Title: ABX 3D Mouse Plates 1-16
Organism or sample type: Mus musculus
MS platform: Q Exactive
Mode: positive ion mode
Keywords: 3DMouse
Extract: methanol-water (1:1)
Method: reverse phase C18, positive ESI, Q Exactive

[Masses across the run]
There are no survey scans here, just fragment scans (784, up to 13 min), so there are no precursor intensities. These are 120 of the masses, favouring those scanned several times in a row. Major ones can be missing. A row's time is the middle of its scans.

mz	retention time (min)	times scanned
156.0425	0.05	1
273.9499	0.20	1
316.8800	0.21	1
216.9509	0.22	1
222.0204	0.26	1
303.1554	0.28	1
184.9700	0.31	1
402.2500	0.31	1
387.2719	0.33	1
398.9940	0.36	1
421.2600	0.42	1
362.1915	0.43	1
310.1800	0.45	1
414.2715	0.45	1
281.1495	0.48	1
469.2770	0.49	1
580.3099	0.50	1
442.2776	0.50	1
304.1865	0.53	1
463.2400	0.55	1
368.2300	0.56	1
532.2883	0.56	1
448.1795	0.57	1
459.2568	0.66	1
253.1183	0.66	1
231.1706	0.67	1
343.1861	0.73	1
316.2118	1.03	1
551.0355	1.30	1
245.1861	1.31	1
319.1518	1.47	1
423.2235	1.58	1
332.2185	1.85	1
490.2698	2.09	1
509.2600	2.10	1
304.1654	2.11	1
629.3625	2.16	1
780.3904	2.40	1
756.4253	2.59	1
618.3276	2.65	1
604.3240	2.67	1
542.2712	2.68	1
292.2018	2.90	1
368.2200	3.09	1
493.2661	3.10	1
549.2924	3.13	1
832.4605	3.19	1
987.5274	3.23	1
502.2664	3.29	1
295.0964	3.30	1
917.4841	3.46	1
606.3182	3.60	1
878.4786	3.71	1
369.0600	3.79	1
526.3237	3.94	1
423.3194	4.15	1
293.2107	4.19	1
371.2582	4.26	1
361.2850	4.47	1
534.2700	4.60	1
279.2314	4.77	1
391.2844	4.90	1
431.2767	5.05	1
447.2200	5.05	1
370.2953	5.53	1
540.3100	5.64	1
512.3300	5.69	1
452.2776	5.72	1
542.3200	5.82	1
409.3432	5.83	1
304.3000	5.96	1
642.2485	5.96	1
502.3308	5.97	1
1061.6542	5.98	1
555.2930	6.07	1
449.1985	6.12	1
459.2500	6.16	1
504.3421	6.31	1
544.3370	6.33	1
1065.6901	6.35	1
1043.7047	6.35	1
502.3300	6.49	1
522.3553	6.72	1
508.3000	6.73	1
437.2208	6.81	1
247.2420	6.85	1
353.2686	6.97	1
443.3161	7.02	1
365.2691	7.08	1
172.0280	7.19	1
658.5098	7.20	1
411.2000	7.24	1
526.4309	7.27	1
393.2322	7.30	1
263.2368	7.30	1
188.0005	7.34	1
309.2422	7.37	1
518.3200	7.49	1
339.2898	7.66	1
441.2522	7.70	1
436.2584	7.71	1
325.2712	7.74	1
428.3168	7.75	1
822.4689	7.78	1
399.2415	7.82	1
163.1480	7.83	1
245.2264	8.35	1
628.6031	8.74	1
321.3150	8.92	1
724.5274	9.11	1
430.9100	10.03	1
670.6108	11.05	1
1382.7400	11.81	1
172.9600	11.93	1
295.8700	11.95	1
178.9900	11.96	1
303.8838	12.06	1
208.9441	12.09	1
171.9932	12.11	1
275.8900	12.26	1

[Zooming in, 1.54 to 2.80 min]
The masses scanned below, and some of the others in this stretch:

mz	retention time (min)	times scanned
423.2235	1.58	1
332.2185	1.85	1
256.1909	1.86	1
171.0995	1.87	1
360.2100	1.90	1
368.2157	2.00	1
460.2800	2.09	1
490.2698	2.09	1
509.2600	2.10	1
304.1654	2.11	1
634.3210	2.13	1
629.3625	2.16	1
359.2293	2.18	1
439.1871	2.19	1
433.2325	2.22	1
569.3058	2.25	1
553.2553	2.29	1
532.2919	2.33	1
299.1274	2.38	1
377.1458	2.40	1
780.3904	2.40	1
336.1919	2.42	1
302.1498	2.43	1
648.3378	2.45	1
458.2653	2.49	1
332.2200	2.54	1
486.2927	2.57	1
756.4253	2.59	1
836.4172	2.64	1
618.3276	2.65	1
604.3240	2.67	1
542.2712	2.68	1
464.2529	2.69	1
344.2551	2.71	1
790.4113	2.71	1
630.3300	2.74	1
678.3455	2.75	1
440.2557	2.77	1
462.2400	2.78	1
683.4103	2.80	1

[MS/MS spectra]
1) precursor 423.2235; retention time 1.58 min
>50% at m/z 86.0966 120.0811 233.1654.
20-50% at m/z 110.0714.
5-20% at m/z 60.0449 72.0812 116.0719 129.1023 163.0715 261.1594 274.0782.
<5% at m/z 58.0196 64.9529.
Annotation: Ion C20H31N4O6+, likely [M+H]+ of C20H30N4O6; structure open. Confidence 0.97. Likely class: Polypeptides.
Candidates for C20H30N4O6 [M+H]+, with the chance of each:
  CCC(C)C(NC(=O)C(N)Cc1ccccc1)C(=O)NC(CO)C(=O)NCC(=O)O (in silico) (18%)
  other (82%)
Peaks:
  m/z 60.0449 C2H6NO+
  m/z 72.0812 C4H10N+
  m/z 86.0966 C5H12N+
  m/z 110.0714 C5H8N3+
  m/z 120.0811 C8H10N+
  m/z 129.1023 C6H13N2O+
  m/z 163.0715 C5H11N2O4+
  m/z 233.1654 C14H21N2O+ loss of C6H10N2O5
  m/z 261.1594 C15H21N2O2+ loss of C5H10N2O4

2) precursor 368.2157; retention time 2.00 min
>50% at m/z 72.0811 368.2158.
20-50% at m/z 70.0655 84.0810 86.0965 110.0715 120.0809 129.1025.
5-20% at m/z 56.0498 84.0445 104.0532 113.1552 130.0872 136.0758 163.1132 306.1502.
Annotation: Ion C16H31N3NaO5+, likely [M+Na]+ of C16H31N3O5; structure open. Confidence 0.93. Likely class: Polypeptides. Another ion of the same compound would help confirm this.
Peaks:
  m/z 56.0498 C3H6N+
  m/z 70.0655 C4H8N+
  m/z 72.0811 C4H10N+
  m/z 84.0445 C4H6NO+
  m/z 84.0810 C5H10N+
  m/z 86.0965 C5H12N+
  m/z 110.0715 C5H8N3+
  m/z 120.0809 C8H10N+
  m/z 129.1025 C6H13N2O+
  m/z 130.0872 C6H12NO2+
  m/z 136.0758 C8H10NO+
  m/z 368.2158 C16H31N3NaO5+ precursor

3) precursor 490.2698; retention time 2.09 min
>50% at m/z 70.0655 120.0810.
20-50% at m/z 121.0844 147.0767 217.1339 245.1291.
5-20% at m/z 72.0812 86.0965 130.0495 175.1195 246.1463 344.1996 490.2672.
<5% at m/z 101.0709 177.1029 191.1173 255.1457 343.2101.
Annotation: Fragments with one fitting formula: 147.0767 C5H11N2O3+, 130.0495 C5H8NO3+, 120.0810 C8H10N+, 86.0965 C5H12N+, 72.0812 C4H10N+, 70.0655 C4H8N+. Commonly read as 120.0810 (phenylalanine immonium), 70.0655 (proline immonium), though other structures fit. Tentative formulas, best first: C29H36N3O4+ 0.19; C21H40N5O6S+ 0.11.

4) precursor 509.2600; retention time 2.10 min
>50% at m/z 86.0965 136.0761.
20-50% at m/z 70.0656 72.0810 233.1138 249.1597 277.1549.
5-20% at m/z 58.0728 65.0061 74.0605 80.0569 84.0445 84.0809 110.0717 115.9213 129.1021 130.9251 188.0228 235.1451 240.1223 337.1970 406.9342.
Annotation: Tentative composition C24H37N4O8+. Another ion of the same compound would help confirm this. Confidence 0.64.
Peaks:
  m/z 70.0656 C4H8N+
  m/z 72.0810 C4H10N+
  m/z 74.0605 C3H8NO+
  m/z 84.0445 C4H6NO+
  m/z 84.0809 C5H10N+
  m/z 86.0965 C5H12N+
  m/z 110.0717 C5H8N3+
  m/z 129.1021 C6H13N2O+
  m/z 136.0761 C8H10NO+
  m/z 233.1138 C9H17N2O5+
  m/z 235.1451 C13H19N2O2+
  m/z 249.1597 C14H21N2O2+
  m/z 277.1549 C15H21N2O3+
  m/z 337.1970 C14H29N2O7+ loss of C10H8N2O

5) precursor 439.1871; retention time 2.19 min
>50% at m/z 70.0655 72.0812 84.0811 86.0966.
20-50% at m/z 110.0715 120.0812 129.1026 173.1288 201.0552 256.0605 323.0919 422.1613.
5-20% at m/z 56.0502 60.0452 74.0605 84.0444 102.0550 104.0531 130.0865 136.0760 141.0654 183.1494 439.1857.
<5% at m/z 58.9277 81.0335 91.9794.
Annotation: Losses from the precursor: NH3 to 422.1613. Tentative formulas, best first: C24H27N2O6+ 0.80; C16H31N4O8S+ 0.09. Assuming C24H27N2O6+: fragment formulas: 422.1613 C24H24NO6+, 323.0919 C19H15O5+, 256.0605 C14H10NO4+, 201.0552 C12H9O3+, 183.1494 C10H19N2O+, 173.1288 C8H17N2O2+, 141.0654 C6H9N2O2+, 136.0760 C8H10NO+, 130.0865 C6H12NO2+, 129.1026 C6H13N2O+, 120.0812 C8H10N+, 102.0550 C4H8NO2+, 86.0966 C5H12N+, 84.0811 C5H10N+, 84.0444 C4H6NO+, 81.0335 C5H5O+, 74.0605 C3H8NO+, 72.0812 C4H10N+, 70.0655 C4H8N+, 60.0452 C2H6NO+, 56.0502 C3H6N+.

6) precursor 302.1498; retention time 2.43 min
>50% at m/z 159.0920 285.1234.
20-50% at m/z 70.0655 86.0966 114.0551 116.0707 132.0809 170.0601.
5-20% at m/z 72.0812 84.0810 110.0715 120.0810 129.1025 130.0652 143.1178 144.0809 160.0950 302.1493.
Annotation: Likely trp-pro, NC(Cc1c[nH]c2ccccc12)C(=O)N1CCCC1C(=O)O or a close isomer (C16H19N3O3, [M+H]+). Confidence 0.80. Likely class: Carboxylic acids and derivatives.
Peaks:
  m/z 70.0655 C4H8N+
  m/z 72.0812 C4H10N+
  m/z 84.0810 C5H10N+
  m/z 86.0966 C5H12N+
  m/z 110.0715 C5H8N3+ loss of C11H12O3
  m/z 114.0551 C5H8NO2+ loss of C11H12N2O
  m/z 116.0707 C5H10NO2+ loss of C11H10N2O
  m/z 120.0810 C8H10N+ loss of C8H10N2O3
  m/z 129.1025 C6H13N2O+ loss of C10H7NO2
  m/z 130.0652 C9H8N+ loss of C7H12N2O3
  m/z 132.0809 C9H10N+ loss of C7H10N2O3
  m/z 143.1178 C7H15N2O+ loss of C9H5NO2
  m/z 144.0809 C10H10N+ loss of C6H10N2O3
  m/z 159.0920 C10H11N2+ loss of C6H9NO3
  m/z 170.0601 C11H8NO+ loss of C5H12N2O2
  m/z 285.1234 C16H17N2O3+ loss of NH3
  m/z 302.1493 C16H20N3O3+ precursor

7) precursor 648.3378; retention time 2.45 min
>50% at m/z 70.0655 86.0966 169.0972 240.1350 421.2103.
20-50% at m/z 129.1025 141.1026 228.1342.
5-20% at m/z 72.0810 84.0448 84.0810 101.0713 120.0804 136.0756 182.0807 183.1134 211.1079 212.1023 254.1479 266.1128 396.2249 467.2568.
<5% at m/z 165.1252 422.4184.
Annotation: Ion C30H46N7O9+, likely [M+H]+ of C30H45N7O9; structure open. Confidence 0.91.
Candidates for C30H45N7O9 [M+H]+, with the chance of each:
  CC(C)CC(N)C(=O)NC(CC(N)=O)C(=O)N1CCCC1C(=O)NC(C)C(=O)NC(C)C(=O)NC(Cc1ccc(O)cc1)C(=O)O (in silico) (15%)
  other (85%)
Peaks:
  m/z 70.0655 C4H8N+
  m/z 72.0810 C4H10N+
  m/z 84.0448 C4H6NO+
  m/z 84.0810 C5H10N+
  m/z 86.0966 C5H12N+
  m/z 101.0713 C4H9N2O+
  m/z 120.0804 C8H10N+
  m/z 129.1025 C6H13N2O+
  m/z 136.0756 C8H10NO+
  m/z 141.1026 C7H13N2O+
  m/z 169.0972 C8H13N2O2+
  m/z 182.0807 C9H12NO3+
  m/z 183.1134 C9H15N2O2+
  m/z 211.1079 C10H15N2O3+
  m/z 228.1342 C10H18N3O3+
  m/z 240.1350 C11H18N3O3+

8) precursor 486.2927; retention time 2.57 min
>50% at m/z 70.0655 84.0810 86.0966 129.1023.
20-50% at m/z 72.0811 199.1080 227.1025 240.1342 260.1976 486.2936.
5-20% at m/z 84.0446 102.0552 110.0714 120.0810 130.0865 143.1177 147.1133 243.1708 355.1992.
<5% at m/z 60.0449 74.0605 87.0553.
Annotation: Ion C22H40N5O7+, likely [M+H]+ of C22H39N5O7; structure open. Confidence 0.99. Likely class: Polypeptides.
Candidates for C22H39N5O7 [M+H]+, with the chance of each:
  CCC(C)C(NC(=O)C(CCCCN)NC(=O)C(CCC(=O)O)NC(=O)C1CCCN1)C(=O)O (in silico) (7%)
  CC(C)CC(NC(=O)C(CCCCN)NC(=O)C(CCC(=O)O)NC(=O)C1CCCN1)C(=O)O (in silico) (5%)
  other (88%)
Peaks:
  m/z 60.0449 C2H6NO+
  m/z 70.0655 C4H8N+
  m/z 72.0811 C4H10N+
  m/z 74.0605 C3H8NO+
  m/z 84.0446 C4H6NO+
  m/z 84.0810 C5H10N+
  m/z 86.0966 C5H12N+
  m/z 87.0553 C3H7N2O+
  m/z 102.0552 C4H8NO2+
  m/z 110.0714 C5H8N3+
  m/z 120.0810 C8H10N+
  m/z 129.1023 C6H13N2O+
  m/z 130.0865 C6H12NO2+
  m/z 143.1177 C7H15N2O+
  m/z 147.1133 C6H15N2O2+
  m/z 199.1080 C9H15N2O3+
  m/z 227.1025 C10H15N2O4+
  m/z 240.1342 C11H18N3O3+
  m/z 243.1708 C12H23N2O3+
  m/z 260.1976 C12H26N3O3+
  m/z 355.1992 C16H27N4O5+ loss of C6H13NO2
  m/z 486.2936 C22H40N5O7+ precursor

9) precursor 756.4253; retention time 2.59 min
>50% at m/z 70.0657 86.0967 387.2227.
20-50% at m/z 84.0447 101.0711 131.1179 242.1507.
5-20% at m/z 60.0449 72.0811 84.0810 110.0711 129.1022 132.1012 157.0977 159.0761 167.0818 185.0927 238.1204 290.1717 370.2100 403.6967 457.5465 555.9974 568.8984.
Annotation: Ion C33H58N9O11+, likely [M+H]+ of C33H57N9O11; structure open. Confidence 0.87. Likely class: Polypeptides.
Peaks:
  m/z 60.0449 C2H6NO+
  m/z 70.0657 C4H8N+
  m/z 72.0811 C4H10N+
  m/z 84.0447 C4H6NO+
  m/z 84.0810 C5H10N+
  m/z 86.0967 C5H12N+
  m/z 101.0711 C4H9N2O+
  m/z 110.0711 C5H8N3+
  m/z 129.1022 C6H13N2O+
  m/z 131.1179 C6H15N2O+
  m/z 157.0977 C7H13N2O2+
  m/z 159.0761 C6H11N2O3+
  m/z 167.0818 C8H11N2O2+
  m/z 185.0927 C8H13N2O3+
  m/z 238.1204 C13H18O4+•
  m/z 242.1507 C11H20N3O3+

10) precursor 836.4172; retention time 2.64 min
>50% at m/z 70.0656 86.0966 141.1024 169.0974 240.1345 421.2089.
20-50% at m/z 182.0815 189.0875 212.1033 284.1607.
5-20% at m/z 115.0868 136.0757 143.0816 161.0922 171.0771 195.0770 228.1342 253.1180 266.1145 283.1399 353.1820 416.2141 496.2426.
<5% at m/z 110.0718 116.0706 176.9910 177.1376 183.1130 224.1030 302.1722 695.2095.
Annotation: Ion C37H58N9O13+, likely [M+H]+ of C37H57N9O13; structure open. Confidence 0.89. Likely class: Carboxylic acids and derivatives.
Candidates for C37H57N9O13 [M+H]+, with the chance of each:
  CC(C)CC(NC(=O)C(NC(=O)C(N)CO)C(C)O)C(=O)NC(CC(N)=O)C(=O)N1CCCC1C(=O)NC(C)C(=O)NC(C)C(=O)NC(Cc1ccc(O)cc1)C(=O)O (in silico) (17%)
  other (83%)
Peaks:
  m/z 70.0656 C4H8N+
  m/z 86.0966 C5H12N+
  m/z 110.0718 C5H8N3+
  m/z 115.0868 C5H11N2O+
  m/z 116.0706 C5H10NO2+
  m/z 136.0757 C8H10NO+
  m/z 141.1024 C7H13N2O+
  m/z 143.0816 C6H11N2O2+
  m/z 161.0922 C6H13N2O3+
  m/z 169.0974 C8H13N2O2+
  m/z 171.0771 C7H11N2O3+
  m/z 182.0815 C9H12NO3+
  m/z 183.1130 C9H15N2O2+
  m/z 189.0875 C7H13N2O4+
  m/z 195.0770 C9H11N2O3+
  m/z 212.1033 C9H14N3O3+
  m/z 224.1030 C10H14N3O3+
  m/z 228.1342 C10H18N3O3+
  m/z 240.1345 C11H18N3O3+
  m/z 253.1180 C12H17N2O4+
  m/z 284.1607 C13H22N3O4+

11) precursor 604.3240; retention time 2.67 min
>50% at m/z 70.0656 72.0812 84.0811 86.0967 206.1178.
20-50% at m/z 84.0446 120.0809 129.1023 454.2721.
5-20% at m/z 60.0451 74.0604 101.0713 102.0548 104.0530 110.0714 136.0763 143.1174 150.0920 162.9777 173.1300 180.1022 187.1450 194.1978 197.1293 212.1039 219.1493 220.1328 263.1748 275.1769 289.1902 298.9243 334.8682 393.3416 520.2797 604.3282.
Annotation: Fragments with one fitting formula: 150.0920 C9H12NO+, 136.0763 C8H10NO+, 120.0809 C8H10N+, 110.0714 C5H8N3+, 102.0548 C4H8NO2+, 101.0713 C4H9N2O+, 86.0967 C5H12N+, 84.0811 C5H10N+, 84.0446 C4H6NO+, 74.0604 C3H8NO+, 72.0812 C4H10N+, 70.0656 C4H8N+, 60.0451 C2H6NO+. Commonly read as 120.0809 (phenylalanine immonium), 86.0967 (leucine or isoleucine immonium), 84.0811 (lysine or pipecolate immonium), though other structures fit.

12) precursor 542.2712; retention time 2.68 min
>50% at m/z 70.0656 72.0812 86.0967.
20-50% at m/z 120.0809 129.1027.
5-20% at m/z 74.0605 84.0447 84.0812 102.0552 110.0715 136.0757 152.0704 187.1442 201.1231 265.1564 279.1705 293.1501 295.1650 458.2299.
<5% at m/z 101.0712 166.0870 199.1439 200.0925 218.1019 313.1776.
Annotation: Ion C25H40N3O10+, likely [M+H]+ of C25H39N3O10; structure open. Confidence 0.89. Likely class: Carboxylic acids and derivatives.
Candidates for C25H39N3O10 [M+H]+, with the chance of each:
  CCC(C)C(NC(=O)C(NCC(=O)C(O)C(O)C(O)CO)C(C)O)C(=O)NC(Cc1ccccc1)C(=O)O (in silico) (17%)
  other (83%)
Peaks:
  m/z 70.0656 C4H8N+
  m/z 72.0812 C4H10N+
  m/z 74.0605 C3H8NO+
  m/z 84.0447 C4H6NO+
  m/z 84.0812 C5H10N+
  m/z 86.0967 C5H12N+
  m/z 101.0712 C4H9N2O+
  m/z 102.0552 C4H8NO2+
  m/z 110.0715 C5H8N3+
  m/z 120.0809 C8H10N+
  m/z 129.1027 C6H13N2O+
  m/z 136.0757 C8H10NO+
  m/z 152.0704 C8H10NO2+
  m/z 166.0870 C9H12NO2+
  m/z 187.1442 C9H19N2O2+
  m/z 199.1439 C10H19N2O2+
  m/z 200.0925 C9H14NO4+
  m/z 201.1231 C9H17N2O3+
  m/z 218.1019 C9H16NO5+
  m/z 265.1564 C14H21N2O3+
  m/z 279.1705 C15H23N2O3+
  m/z 293.1501 C15H21N2O4+
  m/z 295.1650 C15H23N2O4+
  m/z 313.1776 C15H25N2O5+
  m/z 458.2299 C24H32N3O6+

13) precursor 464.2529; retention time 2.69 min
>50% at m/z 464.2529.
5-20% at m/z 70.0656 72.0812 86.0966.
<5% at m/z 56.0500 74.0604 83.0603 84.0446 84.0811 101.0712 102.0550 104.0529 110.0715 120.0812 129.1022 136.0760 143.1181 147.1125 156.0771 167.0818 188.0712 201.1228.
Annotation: Fragments with one fitting formula: 167.0818 C8H11N2O2+, 156.0771 C6H10N3O2+, 136.0760 C8H10NO+, 120.0812 C8H10N+, 110.0715 C5H8N3+, 102.0550 C4H8NO2+, 101.0712 C4H9N2O+, 86.0966 C5H12N+, 84.0811 C5H10N+, 84.0446 C4H6NO+, 83.0603 C4H7N2+, 74.0604 C3H8NO+, 72.0812 C4H10N+, 70.0656 C4H8N+, 56.0500 C3H6N+. Commonly read as 136.0760 (tyrosine immonium), 120.0812 (phenylalanine immonium), 110.0715 (histidine immonium), though other structures fit.

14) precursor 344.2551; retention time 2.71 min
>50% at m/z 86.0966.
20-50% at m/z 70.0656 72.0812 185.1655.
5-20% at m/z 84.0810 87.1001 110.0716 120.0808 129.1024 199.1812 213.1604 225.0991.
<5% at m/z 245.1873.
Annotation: Ion C17H34N3O4+, likely [M+H]+ of C17H33N3O4; structure open. Confidence 0.96. Likely class: Polypeptides.
Candidates for C17H33N3O4 [M+H]+, with the chance of each:
  Val-Ile-Ile, CCC(C)C(NC(=O)C(NC(=O)C(N)C(C)C)C(C)CC)C(=O)O (6%)
  Val-Ile-Leu, CCC(C)C(NC(=O)C(N)C(C)C)C(=O)NC(CC(C)C)C(=O)O (4%)
  Val-Leu-Ile, CCC(C)C(NC(=O)C(CC(C)C)NC(=O)C(N)C(C)C)C(=O)O (3%)
  other (87%)
Peaks:
  m/z 70.0656 C4H8N+
  m/z 72.0812 C4H10N+
  m/z 84.0810 C5H10N+
  m/z 86.0966 C5H12N+
  m/z 110.0716 C5H8N3+
  m/z 120.0808 C8H10N+
  m/z 129.1024 C6H13N2O+
  m/z 185.1655 C10H21N2O+ loss of C7H13NO3
  m/z 199.1812 C11H23N2O+ loss of C6H11NO3
  m/z 213.1604 C11H21N2O2+ loss of C6H13NO2
  m/z 245.1873 C12H25N2O3+ loss of C5H9NO

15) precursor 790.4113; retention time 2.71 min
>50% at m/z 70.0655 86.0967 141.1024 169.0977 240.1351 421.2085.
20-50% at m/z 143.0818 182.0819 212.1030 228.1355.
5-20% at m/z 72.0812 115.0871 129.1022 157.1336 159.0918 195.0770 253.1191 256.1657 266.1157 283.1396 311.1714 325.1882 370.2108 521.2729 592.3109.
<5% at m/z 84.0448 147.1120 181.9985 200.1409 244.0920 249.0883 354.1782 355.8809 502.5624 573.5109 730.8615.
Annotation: Tentative composition C36H56N9O11+. Confidence 0.69.
Peaks:
  m/z 70.0655 C4H8N+
  m/z 72.0812 C4H10N+
  m/z 84.0448 C4H6NO+
  m/z 86.0967 C5H12N+
  m/z 115.0871 C5H11N2O+
  m/z 129.1022 C6H13N2O+
  m/z 141.1024 C7H13N2O+
  m/z 143.0818 C6H11N2O2+
  m/z 157.1336 C8H17N2O+
  m/z 159.0918 C10H11N2+
  m/z 169.0977 C8H13N2O2+
  m/z 182.0819 C9H12NO3+
  m/z 195.0770 C9H11N2O3+
  m/z 212.1030 C9H14N3O3+
  m/z 228.1355 C10H18N3O3+
  m/z 240.1351 C11H18N3O3+
  m/z 256.1657 C12H22N3O3+
  m/z 266.1157 C13H12N7+

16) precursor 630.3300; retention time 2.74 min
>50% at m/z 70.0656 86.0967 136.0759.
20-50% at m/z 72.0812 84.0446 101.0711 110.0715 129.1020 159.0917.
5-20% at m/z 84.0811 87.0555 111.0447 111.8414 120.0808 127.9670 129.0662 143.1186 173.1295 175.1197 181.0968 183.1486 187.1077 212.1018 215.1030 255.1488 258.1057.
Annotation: Fragments with one fitting formula: 159.0917 C10H11N2+, 143.1186 C7H15N2O+, 136.0759 C8H10NO+, 129.0662 C5H9N2O2+, 120.0808 C8H10N+, 111.0447 C6H7O2+, 110.0715 C5H8N3+, 101.0711 C4H9N2O+, 87.0555 C3H7N2O+, 86.0967 C5H12N+, 84.0811 C5H10N+, 84.0446 C4H6NO+, 72.0812 C4H10N+, 70.0656 C4H8N+. Commonly read as 159.0917 (tryptophan immonium), 136.0759 (tyrosine immonium), 110.0715 (histidine immonium), though other structures fit.

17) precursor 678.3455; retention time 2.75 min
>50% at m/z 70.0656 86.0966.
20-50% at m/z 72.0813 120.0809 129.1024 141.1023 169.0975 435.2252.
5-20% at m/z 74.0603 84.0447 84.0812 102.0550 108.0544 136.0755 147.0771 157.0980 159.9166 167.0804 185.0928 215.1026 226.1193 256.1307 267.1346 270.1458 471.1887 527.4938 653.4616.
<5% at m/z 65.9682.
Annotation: Ion C31H48N7O10+, likely [M+H]+ of C31H47N7O10; structure open. Confidence 0.91. Likely class: Polypeptides.
Candidates for C31H47N7O10 [M+H]+, with the chance of each:
  CC(NC(=O)C1CCCN1C(=O)C(CO)NC(=O)C(NC(=O)CN)C(C)C)C(=O)NC(C(=O)NC(Cc1ccccc1)C(=O)O)C(C)O (in silico) (18%)
  other (82%)
Peaks:
  m/z 70.0656 C4H8N+
  m/z 72.0813 C4H10N+
  m/z 74.0603 C3H8NO+
  m/z 84.0447 C4H6NO+
  m/z 84.0812 C5H10N+
  m/z 86.0966 C5H12N+
  m/z 102.0550 C4H8NO2+
  m/z 120.0809 C8H10N+
  m/z 129.1024 C6H13N2O+
  m/z 136.0755 C8H10NO+
  m/z 141.1023 C7H13N2O+
  m/z 147.0771 C5H11N2O3+
  m/z 157.0980 C7H13N2O2+
  m/z 169.0975 C8H13N2O2+
  m/z 185.0928 C8H13N2O3+
  m/z 215.1026 C9H15N2O4+
  m/z 226.1193 C10H16N3O3+
  m/z 471.1887 C23H27N4O7+

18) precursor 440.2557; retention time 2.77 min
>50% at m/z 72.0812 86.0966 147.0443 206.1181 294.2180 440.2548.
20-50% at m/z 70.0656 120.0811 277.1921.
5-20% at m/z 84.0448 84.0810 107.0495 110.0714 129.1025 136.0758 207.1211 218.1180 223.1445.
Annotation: Ion C25H34N3O4+, likely [M+H]+ of C25H33N3O4; structure open. Confidence 0.91.
Candidates for C25H33N3O4 [M+H]+, with the chance of each:
  O=C(C=Cc1ccc(O)cc1)NCCCCNCCCNC(=O)CCc1ccc(O)cc1 (in silico) (6%)
  NCCCCN(CCCNC(=O)CCc1ccc(O)cc1)C(=O)C=Cc1ccc(O)cc1 (in silico) (4%)
  other (90%)
Peaks:
  m/z 70.0656 C4H8N+
  m/z 72.0812 C4H10N+
  m/z 84.0448 C4H6NO+
  m/z 84.0810 C5H10N+
  m/z 86.0966 C5H12N+
  m/z 107.0495 C7H7O+
  m/z 110.0714 C5H8N3+
  m/z 120.0811 C8H10N+
  m/z 129.1025 C6H13N2O+
  m/z 136.0758 C8H10NO+
  m/z 147.0443 C9H7O2+
  m/z 206.1181 C12H16NO2+
  m/z 218.1180 C13H16NO2+
  m/z 223.1445 C12H19N2O2+
  m/z 277.1921 C16H25N2O2+ loss of C9H9NO2
  m/z 294.2180 C16H28N3O2+ loss of C9H6O2
  m/z 440.2548 C25H34N3O4+ precursor

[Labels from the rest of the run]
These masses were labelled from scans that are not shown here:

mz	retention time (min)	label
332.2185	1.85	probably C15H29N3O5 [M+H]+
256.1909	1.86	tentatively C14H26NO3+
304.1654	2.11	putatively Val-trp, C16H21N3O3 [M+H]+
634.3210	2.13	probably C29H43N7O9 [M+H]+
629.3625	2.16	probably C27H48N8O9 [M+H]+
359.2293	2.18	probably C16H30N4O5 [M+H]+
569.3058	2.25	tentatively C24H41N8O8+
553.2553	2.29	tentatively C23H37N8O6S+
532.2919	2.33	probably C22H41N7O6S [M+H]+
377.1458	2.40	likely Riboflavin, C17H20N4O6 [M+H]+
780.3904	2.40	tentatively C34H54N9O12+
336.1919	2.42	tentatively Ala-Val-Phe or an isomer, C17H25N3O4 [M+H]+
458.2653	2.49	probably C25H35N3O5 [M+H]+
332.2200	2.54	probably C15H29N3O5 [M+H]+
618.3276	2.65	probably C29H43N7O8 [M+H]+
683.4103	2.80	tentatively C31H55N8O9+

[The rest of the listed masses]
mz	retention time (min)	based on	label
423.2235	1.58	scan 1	probably C20H30N4O6 [M+H]+
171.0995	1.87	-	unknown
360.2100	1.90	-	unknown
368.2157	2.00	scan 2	probably C16H31N3O5 [M+Na]+
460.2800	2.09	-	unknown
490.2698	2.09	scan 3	unknown
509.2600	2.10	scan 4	tentatively C24H37N4O8+
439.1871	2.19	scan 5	unknown
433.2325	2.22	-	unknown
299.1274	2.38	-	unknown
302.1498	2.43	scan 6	likely trp-pro or an isomer, C16H19N3O3 [M+H]+
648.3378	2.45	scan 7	probably C30H45N7O9 [M+H]+
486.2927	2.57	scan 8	probably C22H39N5O7 [M+H]+
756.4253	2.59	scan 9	probably C33H57N9O11 [M+H]+
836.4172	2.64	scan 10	probably C37H57N9O13 [M+H]+
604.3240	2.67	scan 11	unknown
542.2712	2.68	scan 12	probably C25H39N3O10 [M+H]+
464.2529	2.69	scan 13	unknown
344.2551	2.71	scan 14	probably C17H33N3O4 [M+H]+
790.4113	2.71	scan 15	tentatively C36H56N9O11+
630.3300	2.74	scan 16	unknown
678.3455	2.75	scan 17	probably C31H47N7O10 [M+H]+
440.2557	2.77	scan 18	probably C25H33N3O4 [M+H]+
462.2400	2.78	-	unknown